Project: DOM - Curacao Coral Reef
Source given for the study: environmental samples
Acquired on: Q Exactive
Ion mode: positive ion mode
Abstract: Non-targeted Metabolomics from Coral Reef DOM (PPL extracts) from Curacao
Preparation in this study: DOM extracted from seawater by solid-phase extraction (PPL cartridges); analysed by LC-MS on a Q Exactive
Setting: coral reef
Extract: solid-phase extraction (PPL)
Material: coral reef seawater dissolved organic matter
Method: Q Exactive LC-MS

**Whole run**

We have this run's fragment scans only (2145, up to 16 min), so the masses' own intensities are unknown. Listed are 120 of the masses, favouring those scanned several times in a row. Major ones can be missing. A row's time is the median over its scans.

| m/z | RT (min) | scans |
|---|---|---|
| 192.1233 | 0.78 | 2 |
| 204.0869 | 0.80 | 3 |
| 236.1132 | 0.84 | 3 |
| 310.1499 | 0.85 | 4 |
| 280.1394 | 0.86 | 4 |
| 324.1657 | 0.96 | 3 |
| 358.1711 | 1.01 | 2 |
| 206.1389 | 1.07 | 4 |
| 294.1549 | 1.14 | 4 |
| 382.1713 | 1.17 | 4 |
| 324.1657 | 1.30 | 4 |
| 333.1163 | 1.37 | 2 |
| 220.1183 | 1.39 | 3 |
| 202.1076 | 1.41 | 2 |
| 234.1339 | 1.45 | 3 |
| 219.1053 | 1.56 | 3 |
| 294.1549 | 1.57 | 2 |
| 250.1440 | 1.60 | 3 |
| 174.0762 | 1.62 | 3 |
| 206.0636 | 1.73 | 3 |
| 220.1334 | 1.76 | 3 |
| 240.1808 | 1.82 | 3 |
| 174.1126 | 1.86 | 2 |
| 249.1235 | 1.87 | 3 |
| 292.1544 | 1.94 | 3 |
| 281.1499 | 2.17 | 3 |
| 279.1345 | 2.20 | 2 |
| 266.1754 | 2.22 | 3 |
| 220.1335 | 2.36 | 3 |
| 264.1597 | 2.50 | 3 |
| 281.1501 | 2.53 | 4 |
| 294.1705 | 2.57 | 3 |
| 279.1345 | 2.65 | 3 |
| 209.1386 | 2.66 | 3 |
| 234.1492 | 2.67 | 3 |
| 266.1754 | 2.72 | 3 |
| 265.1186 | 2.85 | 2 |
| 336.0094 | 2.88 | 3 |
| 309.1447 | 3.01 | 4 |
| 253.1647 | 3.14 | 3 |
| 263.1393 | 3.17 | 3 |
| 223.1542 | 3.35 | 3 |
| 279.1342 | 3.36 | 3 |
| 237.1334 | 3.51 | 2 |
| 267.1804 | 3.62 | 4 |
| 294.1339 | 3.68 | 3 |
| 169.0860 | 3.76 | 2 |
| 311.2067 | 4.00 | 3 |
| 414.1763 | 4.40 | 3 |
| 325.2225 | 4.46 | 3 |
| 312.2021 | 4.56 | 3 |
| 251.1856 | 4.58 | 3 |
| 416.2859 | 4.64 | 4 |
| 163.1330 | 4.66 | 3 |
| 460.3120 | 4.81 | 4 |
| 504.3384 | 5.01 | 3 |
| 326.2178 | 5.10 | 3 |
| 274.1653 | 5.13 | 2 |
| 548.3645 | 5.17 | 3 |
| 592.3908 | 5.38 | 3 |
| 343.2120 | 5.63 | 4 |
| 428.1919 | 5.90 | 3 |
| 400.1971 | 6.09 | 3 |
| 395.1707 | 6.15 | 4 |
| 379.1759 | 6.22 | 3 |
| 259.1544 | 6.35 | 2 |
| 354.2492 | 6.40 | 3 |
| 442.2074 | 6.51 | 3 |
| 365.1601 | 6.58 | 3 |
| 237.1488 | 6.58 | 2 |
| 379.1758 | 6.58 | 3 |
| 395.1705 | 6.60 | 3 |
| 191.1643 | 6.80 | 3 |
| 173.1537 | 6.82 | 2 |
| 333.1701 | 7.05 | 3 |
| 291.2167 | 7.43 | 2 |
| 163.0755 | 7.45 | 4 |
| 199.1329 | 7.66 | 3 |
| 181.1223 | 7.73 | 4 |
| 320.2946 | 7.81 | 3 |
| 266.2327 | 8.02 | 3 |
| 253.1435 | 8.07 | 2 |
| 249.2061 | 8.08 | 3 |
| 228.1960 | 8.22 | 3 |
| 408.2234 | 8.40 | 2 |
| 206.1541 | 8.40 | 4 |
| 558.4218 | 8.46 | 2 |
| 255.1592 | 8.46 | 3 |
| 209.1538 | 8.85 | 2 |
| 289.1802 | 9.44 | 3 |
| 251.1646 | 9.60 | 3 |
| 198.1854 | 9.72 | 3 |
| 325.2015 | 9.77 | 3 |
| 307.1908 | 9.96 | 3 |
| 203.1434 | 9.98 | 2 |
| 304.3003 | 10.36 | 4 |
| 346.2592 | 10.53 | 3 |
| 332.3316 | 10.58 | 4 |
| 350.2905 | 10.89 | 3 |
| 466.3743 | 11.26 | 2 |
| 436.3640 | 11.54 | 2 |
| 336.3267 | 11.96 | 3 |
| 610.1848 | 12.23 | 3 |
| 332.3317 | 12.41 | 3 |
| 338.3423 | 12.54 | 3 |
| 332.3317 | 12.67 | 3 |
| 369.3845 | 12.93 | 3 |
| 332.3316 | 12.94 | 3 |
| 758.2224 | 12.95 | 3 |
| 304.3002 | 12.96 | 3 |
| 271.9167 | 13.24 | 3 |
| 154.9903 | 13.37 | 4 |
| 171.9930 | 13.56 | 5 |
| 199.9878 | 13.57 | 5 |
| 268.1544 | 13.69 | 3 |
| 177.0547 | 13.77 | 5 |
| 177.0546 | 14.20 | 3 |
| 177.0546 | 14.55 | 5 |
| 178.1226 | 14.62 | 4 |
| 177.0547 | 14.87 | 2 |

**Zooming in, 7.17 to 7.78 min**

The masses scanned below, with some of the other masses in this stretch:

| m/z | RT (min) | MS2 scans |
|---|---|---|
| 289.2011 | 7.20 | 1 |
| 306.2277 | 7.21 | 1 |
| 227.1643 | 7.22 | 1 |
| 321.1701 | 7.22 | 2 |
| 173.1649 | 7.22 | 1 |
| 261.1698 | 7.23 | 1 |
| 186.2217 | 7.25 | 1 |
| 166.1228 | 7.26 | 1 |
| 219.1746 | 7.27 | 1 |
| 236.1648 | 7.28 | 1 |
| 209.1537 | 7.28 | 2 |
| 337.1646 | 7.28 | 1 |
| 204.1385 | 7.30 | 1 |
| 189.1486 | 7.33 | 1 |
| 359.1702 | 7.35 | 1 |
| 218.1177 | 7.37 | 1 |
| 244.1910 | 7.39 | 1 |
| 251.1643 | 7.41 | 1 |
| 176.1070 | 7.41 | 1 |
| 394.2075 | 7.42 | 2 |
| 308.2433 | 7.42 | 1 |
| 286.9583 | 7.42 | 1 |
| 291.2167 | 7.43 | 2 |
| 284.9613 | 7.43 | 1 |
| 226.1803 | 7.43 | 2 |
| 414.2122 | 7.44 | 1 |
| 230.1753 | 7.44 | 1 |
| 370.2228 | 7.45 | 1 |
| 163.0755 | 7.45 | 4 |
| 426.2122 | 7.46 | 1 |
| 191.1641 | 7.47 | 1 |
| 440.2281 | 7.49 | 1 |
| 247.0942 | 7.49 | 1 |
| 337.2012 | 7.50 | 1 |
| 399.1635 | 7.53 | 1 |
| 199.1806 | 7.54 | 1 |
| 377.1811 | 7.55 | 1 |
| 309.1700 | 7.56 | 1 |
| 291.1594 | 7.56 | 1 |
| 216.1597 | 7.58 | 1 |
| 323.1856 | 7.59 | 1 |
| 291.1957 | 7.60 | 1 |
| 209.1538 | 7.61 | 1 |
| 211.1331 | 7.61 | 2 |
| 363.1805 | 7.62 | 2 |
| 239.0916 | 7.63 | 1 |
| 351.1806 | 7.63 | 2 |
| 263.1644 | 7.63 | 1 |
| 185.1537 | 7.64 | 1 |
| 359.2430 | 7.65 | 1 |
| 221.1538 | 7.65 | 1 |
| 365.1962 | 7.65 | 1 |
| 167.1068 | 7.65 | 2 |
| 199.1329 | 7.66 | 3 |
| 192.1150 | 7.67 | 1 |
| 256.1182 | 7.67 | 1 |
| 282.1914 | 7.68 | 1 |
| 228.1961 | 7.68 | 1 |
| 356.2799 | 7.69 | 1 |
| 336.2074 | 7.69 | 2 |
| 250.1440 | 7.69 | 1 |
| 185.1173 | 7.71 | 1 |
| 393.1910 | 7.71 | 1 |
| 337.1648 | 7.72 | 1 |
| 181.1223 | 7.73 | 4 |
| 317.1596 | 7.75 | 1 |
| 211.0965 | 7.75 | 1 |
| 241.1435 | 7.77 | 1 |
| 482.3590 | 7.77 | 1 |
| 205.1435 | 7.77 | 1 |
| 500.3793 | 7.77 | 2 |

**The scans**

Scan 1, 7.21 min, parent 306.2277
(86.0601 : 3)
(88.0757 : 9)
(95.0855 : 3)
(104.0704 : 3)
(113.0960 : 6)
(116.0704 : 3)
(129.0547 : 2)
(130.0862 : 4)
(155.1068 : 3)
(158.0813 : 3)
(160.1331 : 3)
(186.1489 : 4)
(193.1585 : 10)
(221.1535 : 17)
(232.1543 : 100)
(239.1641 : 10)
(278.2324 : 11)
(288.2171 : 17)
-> Fragments: 288.2171 C15H30NO4+, 278.2324 C14H32NO4+, 232.1543 C11H22NO4+, 221.1535 C14H21O2+. Composition C15H32NO5+; not identified further.

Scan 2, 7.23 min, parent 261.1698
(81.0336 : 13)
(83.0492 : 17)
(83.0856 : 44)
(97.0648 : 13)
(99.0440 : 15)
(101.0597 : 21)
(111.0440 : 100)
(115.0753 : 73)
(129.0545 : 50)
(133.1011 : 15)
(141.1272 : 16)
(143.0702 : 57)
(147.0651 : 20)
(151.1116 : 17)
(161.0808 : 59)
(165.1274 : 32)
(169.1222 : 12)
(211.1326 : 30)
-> C13H25O5+; most likely C13H24O5 as [M+H]+. No structure assigned.
Possible structures for C13H24O5 [M+H]+ (probability):
  6-O-(6-hydroxyhexyl) 1-O-methyl hexanedioate, COC(=O)CCCCC(=O)OCCCCCCO: 10%
  none of these: 90%

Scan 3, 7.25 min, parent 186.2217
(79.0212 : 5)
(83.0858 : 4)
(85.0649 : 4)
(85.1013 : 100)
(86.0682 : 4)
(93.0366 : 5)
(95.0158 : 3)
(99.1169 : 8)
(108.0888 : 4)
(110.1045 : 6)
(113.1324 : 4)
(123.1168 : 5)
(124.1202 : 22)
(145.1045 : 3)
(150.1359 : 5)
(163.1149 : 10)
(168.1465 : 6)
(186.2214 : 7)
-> Fragment formulas: 113.1324 C8H17+, 99.1169 C7H15+, 85.1013 C6H13+. Composition C12H28N+; not identified further. Likely class: Organonitrogen compounds.

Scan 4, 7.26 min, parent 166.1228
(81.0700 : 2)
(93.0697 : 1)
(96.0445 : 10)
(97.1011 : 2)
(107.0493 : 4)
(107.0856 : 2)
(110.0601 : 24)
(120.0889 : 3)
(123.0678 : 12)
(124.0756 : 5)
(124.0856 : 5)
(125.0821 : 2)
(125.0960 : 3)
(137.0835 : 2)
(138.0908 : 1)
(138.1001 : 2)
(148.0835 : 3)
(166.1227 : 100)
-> Assigned product ions: 110.0601 C6H8NO+, 96.0445 C5H6NO+. Composition C10H16NO+; not identified further.

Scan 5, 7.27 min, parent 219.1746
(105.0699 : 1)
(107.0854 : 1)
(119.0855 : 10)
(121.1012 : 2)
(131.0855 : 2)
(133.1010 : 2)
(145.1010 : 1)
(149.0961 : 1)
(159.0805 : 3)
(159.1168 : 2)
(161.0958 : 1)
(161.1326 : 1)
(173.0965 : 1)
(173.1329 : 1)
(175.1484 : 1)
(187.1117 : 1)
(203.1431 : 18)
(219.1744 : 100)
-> Assigned product ions: 203.1431 C14H19O+, 159.1168 C12H15+, 133.1010 C10H13+, 131.0855 C10H11+, 121.1012 C9H13+, 119.0855 C9H11+. Composition C15H23O+; not identified further. Likely class: Benzene and substituted derivatives.

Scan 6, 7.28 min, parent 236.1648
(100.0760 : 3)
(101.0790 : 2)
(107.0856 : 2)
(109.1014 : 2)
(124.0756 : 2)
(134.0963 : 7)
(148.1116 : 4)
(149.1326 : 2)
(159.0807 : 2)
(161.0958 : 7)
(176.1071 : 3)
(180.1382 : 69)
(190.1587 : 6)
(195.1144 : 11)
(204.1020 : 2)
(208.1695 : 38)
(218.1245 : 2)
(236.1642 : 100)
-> Fragment formulas: 208.1695 C13H22NO+, 180.1382 C11H18NO+, 161.0958 C11H13O+, 134.0963 C9H12N+. Composition C14H22NO2+; not identified further.

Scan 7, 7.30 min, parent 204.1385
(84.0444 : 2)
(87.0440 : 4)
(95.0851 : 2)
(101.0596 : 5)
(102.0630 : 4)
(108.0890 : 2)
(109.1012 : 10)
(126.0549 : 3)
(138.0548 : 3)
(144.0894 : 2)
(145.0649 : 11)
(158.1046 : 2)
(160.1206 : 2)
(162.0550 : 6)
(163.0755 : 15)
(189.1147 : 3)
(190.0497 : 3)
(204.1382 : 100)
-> Fragment formulas: 145.0649 C10H9O+, 109.1012 C8H13+, 95.0851 C7H11+. C13H18NO+; most likely C13H17NO as [M+H]+. No structure assigned.

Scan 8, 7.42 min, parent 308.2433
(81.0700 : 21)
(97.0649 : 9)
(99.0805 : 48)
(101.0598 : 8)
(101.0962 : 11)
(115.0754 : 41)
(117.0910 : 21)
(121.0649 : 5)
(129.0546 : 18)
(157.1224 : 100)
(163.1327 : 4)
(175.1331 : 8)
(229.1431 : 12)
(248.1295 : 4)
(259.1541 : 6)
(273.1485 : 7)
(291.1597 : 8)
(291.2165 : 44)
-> Assigned ions: 291.2165 C15H31O5+, 157.1224 C9H17O2+, 99.0805 C6H11O+. C15H34NO5+; most likely C15H30O5 as [M+NH4]+. No structure assigned.

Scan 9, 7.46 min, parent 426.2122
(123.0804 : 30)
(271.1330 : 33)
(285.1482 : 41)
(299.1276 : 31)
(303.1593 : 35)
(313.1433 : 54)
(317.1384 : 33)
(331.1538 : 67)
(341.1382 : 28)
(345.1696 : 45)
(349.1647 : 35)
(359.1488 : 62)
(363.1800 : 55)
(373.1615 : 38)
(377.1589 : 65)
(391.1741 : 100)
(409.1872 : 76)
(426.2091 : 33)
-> Assigned ions: 391.1741 C21H27O7+, 331.1538 C19H23O5+. C21H32NO8+; most likely C21H28O8 as [M+NH4]+. No structure assigned.

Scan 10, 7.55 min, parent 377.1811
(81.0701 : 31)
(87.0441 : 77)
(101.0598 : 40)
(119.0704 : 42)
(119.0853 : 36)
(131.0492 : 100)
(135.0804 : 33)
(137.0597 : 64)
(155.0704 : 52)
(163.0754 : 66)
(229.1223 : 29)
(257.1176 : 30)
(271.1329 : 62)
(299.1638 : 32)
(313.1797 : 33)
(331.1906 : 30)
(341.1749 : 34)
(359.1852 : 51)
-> C17H29O9+; most likely C17H28O9 as [M+H]+. No structure assigned. A better scan would help confirm this.

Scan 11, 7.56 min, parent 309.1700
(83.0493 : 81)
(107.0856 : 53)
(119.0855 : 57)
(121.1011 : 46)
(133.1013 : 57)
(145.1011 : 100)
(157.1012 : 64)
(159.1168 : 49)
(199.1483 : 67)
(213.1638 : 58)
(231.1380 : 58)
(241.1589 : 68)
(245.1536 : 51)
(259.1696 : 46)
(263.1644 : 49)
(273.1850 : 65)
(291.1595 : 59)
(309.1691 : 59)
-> Fragments: 199.1483 C15H19+, 145.1011 C11H13+, 83.0493 C5H7O+. Composition C17H25O5+; not identified further.

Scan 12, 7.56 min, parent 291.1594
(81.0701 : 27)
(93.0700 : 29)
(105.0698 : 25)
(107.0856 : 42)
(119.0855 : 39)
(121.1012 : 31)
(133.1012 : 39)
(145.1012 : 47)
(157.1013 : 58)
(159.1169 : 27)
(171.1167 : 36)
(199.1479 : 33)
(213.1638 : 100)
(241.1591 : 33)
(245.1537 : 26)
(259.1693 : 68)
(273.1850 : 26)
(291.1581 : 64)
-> Fragments: 213.1638 C16H21+, 157.1013 C12H13+, 145.1012 C11H13+, 107.0856 C8H11+. Composition C17H23O4+; not identified further.

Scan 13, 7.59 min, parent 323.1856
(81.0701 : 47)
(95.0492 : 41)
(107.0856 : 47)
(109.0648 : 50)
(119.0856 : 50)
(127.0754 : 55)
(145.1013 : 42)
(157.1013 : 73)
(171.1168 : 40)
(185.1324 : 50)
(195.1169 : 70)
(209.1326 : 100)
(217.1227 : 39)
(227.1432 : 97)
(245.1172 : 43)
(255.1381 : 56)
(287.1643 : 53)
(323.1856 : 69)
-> Assigned ions: 227.1432 C16H19O+, 209.1326 C16H17+, 195.1169 C15H15+, 157.1013 C12H13+. Composition C18H27O5+; not identified further.

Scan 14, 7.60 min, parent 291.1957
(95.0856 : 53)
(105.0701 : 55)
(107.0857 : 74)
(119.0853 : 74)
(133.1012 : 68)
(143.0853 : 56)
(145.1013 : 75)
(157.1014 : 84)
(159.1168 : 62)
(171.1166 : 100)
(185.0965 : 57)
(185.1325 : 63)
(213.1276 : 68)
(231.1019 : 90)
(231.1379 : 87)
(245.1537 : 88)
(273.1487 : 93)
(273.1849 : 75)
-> Peaks explained: 245.1537 C16H21O2+, 231.1379 C15H19O2+, 171.1166 C13H15+. Composition C18H27O3+; not identified further.

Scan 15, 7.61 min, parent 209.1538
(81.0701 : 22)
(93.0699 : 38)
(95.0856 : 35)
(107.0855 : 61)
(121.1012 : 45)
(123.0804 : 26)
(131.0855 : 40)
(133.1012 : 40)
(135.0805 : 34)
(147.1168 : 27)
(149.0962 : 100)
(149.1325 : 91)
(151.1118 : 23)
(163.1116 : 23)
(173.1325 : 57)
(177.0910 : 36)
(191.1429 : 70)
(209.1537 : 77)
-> Fragments: 191.1429 C13H19O+, 173.1325 C13H17+, 149.1325 C11H17+, 149.0962 C10H13O+, 121.1012 C9H13+, 107.0855 C8H11+. Composition C13H21O2+; not identified further.

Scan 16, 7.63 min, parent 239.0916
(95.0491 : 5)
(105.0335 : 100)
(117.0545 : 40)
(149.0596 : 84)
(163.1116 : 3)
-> Peaks explained: 149.0596 C9H9O2+, 117.0545 C5H9O3+, 105.0335 C7H5O+, 95.0491 C6H7O+. C12H15O5+; most likely C12H14O5 as [M+H]+. No structure assigned. Likely class: Benzene and substituted derivatives.

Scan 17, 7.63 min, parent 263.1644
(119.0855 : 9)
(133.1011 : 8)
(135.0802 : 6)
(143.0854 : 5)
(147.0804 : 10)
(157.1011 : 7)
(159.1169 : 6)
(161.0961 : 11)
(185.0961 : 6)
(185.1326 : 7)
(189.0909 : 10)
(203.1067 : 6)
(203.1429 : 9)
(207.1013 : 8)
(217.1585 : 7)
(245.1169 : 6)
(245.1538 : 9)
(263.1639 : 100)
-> Peaks explained: 245.1538 C16H21O2+, 189.0909 C12H13O2+, 161.0961 C11H13O+, 147.0804 C10H11O+. Composition C16H23O3+; not identified further.

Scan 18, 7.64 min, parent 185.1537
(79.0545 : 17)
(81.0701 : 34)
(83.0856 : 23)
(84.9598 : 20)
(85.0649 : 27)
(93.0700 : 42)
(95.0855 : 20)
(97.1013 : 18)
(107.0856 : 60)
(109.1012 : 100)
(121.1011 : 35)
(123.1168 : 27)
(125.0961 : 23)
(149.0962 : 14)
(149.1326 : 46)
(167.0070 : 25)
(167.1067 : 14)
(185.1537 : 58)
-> Peaks explained: 149.1326 C11H17+, 109.1012 C8H13+, 107.0856 C8H11+, 93.0700 C7H9+. C11H21O2+; most likely C11H20O2 as [M+H]+. No structure assigned.

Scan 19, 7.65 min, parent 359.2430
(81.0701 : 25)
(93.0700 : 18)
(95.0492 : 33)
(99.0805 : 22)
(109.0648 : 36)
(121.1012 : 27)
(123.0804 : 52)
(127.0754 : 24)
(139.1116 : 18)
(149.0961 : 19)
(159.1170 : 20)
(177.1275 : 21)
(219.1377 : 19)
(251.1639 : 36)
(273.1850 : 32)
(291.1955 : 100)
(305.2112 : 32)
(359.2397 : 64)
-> Tentative formulas, best first: C19H35O6+, score 0.76. Top candidate: [M+H]+ of C19H34O6. Assuming C19H35O6+: fragment formulas: 291.1955 C18H27O3+, 123.0804 C8H11O+, 109.0648 C7H9O+. Neutral losses: 3 H2O to 305.2112.

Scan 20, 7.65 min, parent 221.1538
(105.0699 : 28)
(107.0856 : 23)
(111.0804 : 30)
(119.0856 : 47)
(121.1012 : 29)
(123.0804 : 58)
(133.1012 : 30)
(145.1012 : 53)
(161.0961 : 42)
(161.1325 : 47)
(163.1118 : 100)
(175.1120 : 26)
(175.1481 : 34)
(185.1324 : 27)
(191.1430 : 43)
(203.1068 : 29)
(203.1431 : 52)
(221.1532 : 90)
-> Assigned ions: 163.1118 C11H15O+, 145.1012 C11H13+, 123.0804 C8H11O+. Composition C14H21O2+; not identified further.

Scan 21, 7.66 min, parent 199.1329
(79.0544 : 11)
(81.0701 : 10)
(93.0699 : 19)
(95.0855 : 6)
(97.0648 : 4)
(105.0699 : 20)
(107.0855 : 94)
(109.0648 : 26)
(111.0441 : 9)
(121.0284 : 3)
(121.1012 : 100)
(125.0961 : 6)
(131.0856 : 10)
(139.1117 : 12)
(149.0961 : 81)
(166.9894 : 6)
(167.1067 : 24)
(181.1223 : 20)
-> Fragment formulas: 181.1223 C11H17O2+, 167.1067 C10H15O2+, 149.0961 C10H13O+, 121.1012 C9H13+, 109.0648 C7H9O+, 107.0855 C8H11+. C11H19O3+; most likely C11H18O3 as [M+H]+. No structure assigned.

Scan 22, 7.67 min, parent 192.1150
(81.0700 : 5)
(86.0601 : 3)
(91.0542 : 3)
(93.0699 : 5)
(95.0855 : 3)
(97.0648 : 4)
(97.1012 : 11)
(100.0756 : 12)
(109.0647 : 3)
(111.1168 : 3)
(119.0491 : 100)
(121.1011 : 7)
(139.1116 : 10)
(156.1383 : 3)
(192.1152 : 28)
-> Fragments with one fitting formula: 139.1116 C9H15O+, 121.1011 C9H13+, 100.0756 C5H10NO+, 97.1012 C7H13+.

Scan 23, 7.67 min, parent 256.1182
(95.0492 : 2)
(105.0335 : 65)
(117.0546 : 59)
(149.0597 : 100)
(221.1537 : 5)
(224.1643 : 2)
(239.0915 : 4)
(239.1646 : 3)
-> Comes out with scan 16, and together they fit one molecule, C12H14O5, as [M+H]+ there and [M+NH4]+ here. That would make the ion C12H18NO5+.

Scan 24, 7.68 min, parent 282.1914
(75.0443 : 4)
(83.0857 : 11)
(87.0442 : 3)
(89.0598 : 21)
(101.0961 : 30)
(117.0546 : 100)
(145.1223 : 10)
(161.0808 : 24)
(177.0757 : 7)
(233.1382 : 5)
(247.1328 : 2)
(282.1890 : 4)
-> Peaks explained: 117.0546 C5H9O3+, 101.0961 C6H13O+, 89.0598 C4H9O2+. C12H28NO6+; most likely C12H24O6 as [M+NH4]+. No structure assigned. Likely class: Carboxylic acids and derivatives.

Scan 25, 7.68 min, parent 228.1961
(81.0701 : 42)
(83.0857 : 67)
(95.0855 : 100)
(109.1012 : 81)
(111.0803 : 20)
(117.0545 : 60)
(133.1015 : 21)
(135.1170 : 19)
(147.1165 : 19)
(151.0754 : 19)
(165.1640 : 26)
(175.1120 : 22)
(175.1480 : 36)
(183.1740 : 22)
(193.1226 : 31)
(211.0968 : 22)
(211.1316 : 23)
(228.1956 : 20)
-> Peaks explained: 175.1480 C13H19+, 165.1640 C12H21+, 109.1012 C8H13+, 95.0855 C7H11+, 83.0857 C6H11+, 81.0701 C6H9+. Composition C13H26NO2+; not identified further.

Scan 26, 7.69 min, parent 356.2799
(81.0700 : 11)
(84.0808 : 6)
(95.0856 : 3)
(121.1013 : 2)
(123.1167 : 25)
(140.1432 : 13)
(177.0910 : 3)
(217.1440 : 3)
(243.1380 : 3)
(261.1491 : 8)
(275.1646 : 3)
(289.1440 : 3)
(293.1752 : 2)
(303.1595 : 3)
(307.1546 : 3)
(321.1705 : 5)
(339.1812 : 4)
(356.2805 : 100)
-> Assigned product ions: 140.1432 C9H18N+, 123.1167 C9H15+. C20H38NO4+; most likely C20H37NO4 as [M+H]+. No structure assigned. Likely class: Fatty Acyls.

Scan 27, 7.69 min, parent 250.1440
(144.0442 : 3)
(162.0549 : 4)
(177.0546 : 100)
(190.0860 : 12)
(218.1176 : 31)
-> Peaks explained: 218.1176 C13H16NO2+, 177.0546 C10H9O3+. Composition C14H20NO3+; not identified further.

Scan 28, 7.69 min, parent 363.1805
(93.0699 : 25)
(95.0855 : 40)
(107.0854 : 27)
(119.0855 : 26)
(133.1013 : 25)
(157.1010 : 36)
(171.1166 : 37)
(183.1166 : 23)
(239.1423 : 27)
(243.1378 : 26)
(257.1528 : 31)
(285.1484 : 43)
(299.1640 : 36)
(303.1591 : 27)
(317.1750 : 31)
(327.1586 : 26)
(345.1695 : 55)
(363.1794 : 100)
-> Fragments: 345.1695 C20H25O5+, 285.1484 C18H21O3+, 95.0855 C7H11+. C20H27O6+; most likely C20H26O6 as [M+H]+. No structure assigned.
Possible structures for C20H26O6 [M+H]+ (probability):
  COC1CC2(C)C(=O)OC3C(O)c4c(cc(=O)oc4C(C)C)C(C)(C1)C32: 7%
  C=C1CC23CC1CCC2C12CC(OC)C(O)C(C)(C(=O)O1)C2C3C(=O)O: 4%
  C=C1CC23CC1CCC2C1(CCC(=O)O)OC(=O)C(C)C1C3C(=O)OC: 3%
  none of these: 86%

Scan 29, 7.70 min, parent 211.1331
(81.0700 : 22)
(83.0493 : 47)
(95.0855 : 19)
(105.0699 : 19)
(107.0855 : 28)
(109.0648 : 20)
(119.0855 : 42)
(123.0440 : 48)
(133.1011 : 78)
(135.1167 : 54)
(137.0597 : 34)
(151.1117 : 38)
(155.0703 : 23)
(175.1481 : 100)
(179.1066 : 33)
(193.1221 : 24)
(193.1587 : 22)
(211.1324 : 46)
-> Peaks explained: 135.1167 C10H15+, 133.1011 C10H13+. C12H19O3+; most likely C12H18O3 as [M+H]+. No structure assigned.

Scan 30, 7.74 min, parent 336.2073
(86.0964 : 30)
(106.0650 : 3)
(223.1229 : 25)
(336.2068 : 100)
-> Peaks explained: 223.1229 C15H15N2+, 106.0650 C7H8N+, 86.0964 C5H12N+. Composition C21H26N3O+; not identified further.

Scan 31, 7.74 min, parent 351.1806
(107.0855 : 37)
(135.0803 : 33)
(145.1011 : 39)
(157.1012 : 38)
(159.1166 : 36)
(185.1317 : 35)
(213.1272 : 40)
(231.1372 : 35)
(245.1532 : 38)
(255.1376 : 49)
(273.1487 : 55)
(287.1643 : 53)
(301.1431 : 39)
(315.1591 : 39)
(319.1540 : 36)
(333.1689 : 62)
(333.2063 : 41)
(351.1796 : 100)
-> Assigned ions: 333.1689 C19H25O5+, 273.1487 C17H21O3+. C19H27O6+; most likely C19H26O6 as [M+H]+. No structure assigned.

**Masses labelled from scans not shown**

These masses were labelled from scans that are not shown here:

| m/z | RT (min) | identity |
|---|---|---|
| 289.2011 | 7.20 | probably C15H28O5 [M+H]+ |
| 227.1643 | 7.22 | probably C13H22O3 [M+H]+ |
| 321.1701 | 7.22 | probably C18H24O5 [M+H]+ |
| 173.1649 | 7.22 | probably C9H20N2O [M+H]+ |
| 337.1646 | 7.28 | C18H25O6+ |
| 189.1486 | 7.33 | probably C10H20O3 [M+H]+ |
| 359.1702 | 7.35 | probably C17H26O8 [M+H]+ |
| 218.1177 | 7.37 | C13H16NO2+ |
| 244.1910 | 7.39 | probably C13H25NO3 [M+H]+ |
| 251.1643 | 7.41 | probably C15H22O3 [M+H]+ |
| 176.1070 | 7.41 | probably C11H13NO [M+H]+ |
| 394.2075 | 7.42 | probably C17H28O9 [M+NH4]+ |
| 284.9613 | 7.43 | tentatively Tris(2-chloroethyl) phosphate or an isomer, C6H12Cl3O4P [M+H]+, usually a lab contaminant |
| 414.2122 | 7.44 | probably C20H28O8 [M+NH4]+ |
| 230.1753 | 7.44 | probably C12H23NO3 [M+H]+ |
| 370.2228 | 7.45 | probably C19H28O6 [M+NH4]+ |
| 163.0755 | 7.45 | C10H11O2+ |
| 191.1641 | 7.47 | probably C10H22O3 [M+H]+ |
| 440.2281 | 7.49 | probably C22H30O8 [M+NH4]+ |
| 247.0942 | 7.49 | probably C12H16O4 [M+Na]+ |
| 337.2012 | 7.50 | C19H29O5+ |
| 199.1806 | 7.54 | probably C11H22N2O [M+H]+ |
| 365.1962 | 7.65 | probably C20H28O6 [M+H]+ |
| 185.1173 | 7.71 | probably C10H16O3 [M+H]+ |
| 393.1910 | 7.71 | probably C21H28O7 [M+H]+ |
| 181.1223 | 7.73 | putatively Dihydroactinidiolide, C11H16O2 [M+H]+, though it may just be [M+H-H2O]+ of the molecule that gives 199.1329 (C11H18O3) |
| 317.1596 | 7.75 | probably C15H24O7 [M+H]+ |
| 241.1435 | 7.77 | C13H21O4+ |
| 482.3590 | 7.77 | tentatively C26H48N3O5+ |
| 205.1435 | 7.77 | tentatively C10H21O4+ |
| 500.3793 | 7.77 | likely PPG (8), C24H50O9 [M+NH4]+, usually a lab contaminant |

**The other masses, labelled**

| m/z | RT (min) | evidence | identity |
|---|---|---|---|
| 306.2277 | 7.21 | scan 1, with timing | probably [M+NH4]+ of the molecule that gives 289.2011 (C15H28O5) |
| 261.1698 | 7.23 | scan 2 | probably C13H24O5 [M+H]+ |
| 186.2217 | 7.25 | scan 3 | C12H28N+ |
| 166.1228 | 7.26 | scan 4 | C10H16NO+ |
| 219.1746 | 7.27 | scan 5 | C15H23O+ |
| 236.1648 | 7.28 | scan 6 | C14H22NO2+ |
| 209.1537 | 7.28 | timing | probably [M+H-H2O]+ of the molecule that gives 227.1643 (C13H22O3) |
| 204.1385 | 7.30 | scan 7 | probably C13H17NO [M+H]+ |
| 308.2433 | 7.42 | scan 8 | probably C15H30O5 [M+NH4]+ |
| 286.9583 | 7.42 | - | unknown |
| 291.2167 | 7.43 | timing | probably [M+H]+ of the molecule that gives 308.2433 (C15H30O5) |
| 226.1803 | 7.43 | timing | probably [M+H-H2O]+ of the molecule that gives 244.1910 (C13H25NO3) |
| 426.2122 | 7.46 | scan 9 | probably C21H28O8 [M+NH4]+ |
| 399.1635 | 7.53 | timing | probably [M+Na]+ of the molecule that gives 377.1811 (C17H28O9) |
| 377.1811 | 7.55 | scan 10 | probably C17H28O9 [M+H]+ |
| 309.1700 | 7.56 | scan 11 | C17H25O5+ |
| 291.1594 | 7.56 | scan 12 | C17H23O4+ |
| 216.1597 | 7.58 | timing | probably [M+NH4]+ of the molecule that gives 199.1329 (C11H18O3) |
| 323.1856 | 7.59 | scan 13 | C18H27O5+ |
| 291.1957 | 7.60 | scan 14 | C18H27O3+ |
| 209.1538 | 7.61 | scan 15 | C13H21O2+ |
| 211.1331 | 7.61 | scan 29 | probably C12H18O3 [M+H]+ |
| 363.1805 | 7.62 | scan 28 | probably C20H26O6 [M+H]+ |
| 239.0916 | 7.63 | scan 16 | probably C12H14O5 [M+H]+ |
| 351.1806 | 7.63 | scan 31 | probably C19H26O6 [M+H]+ |
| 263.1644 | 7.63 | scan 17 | C16H23O3+ |
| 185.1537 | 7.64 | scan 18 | probably C11H20O2 [M+H]+ |
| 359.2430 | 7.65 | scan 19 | unknown |
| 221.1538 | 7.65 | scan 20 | C14H21O2+ |
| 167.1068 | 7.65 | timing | probably [M+H-H2O]+ of the molecule that gives 185.1173 (C10H16O3) |
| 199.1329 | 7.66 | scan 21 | probably C11H18O3 [M+H]+ |
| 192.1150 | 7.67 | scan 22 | unknown |
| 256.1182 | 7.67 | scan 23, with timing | probably [M+NH4]+ of the molecule that gives 239.0916 (C12H14O5) |
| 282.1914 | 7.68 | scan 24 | probably C12H24O6 [M+NH4]+ |
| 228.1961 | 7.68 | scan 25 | C13H26NO2+ |
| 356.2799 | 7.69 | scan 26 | probably C20H37NO4 [M+H]+ |
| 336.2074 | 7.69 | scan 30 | C21H26N3O+ |
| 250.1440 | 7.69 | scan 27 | C14H20NO3+ |
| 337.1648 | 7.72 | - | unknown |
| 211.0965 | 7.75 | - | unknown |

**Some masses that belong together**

- At 7.20 min, 2 masses probably come from one molecule, C15H28O5: 289.2011 [M+H]+ and 306.2277 [M+NH4]+.
- At 7.22 min, 2 masses probably come from one molecule, C13H22O3: 227.1643 [M+H]+ and 209.1537 [M+H-H2O]+.
- At 7.39 min, 2 masses probably come from one molecule, C13H25NO3: 244.1910 [M+H]+ and 226.1803 [M+H-H2O]+.
- At 7.42 min, 2 masses probably come from one molecule, C15H30O5: 308.2433 [M+NH4]+ and 291.2167 [M+H]+.
- At 7.55 min, 2 masses probably come from one molecule, C17H28O9: 377.1811 [M+H]+ and 399.1635 [M+Na]+.
- At 7.63 min, 2 masses probably come from one molecule, C12H14O5: 239.0916 [M+H]+ and 256.1182 [M+NH4]+.
- At 7.66 min, 2 masses probably come from one molecule, C11H18O3: 199.1329 [M+H]+ and 216.1597 [M+NH4]+.
- At 7.71 min, 2 masses probably come from one molecule, C10H16O3: 185.1173 [M+H]+ and 167.1068 [M+H-H2O]+.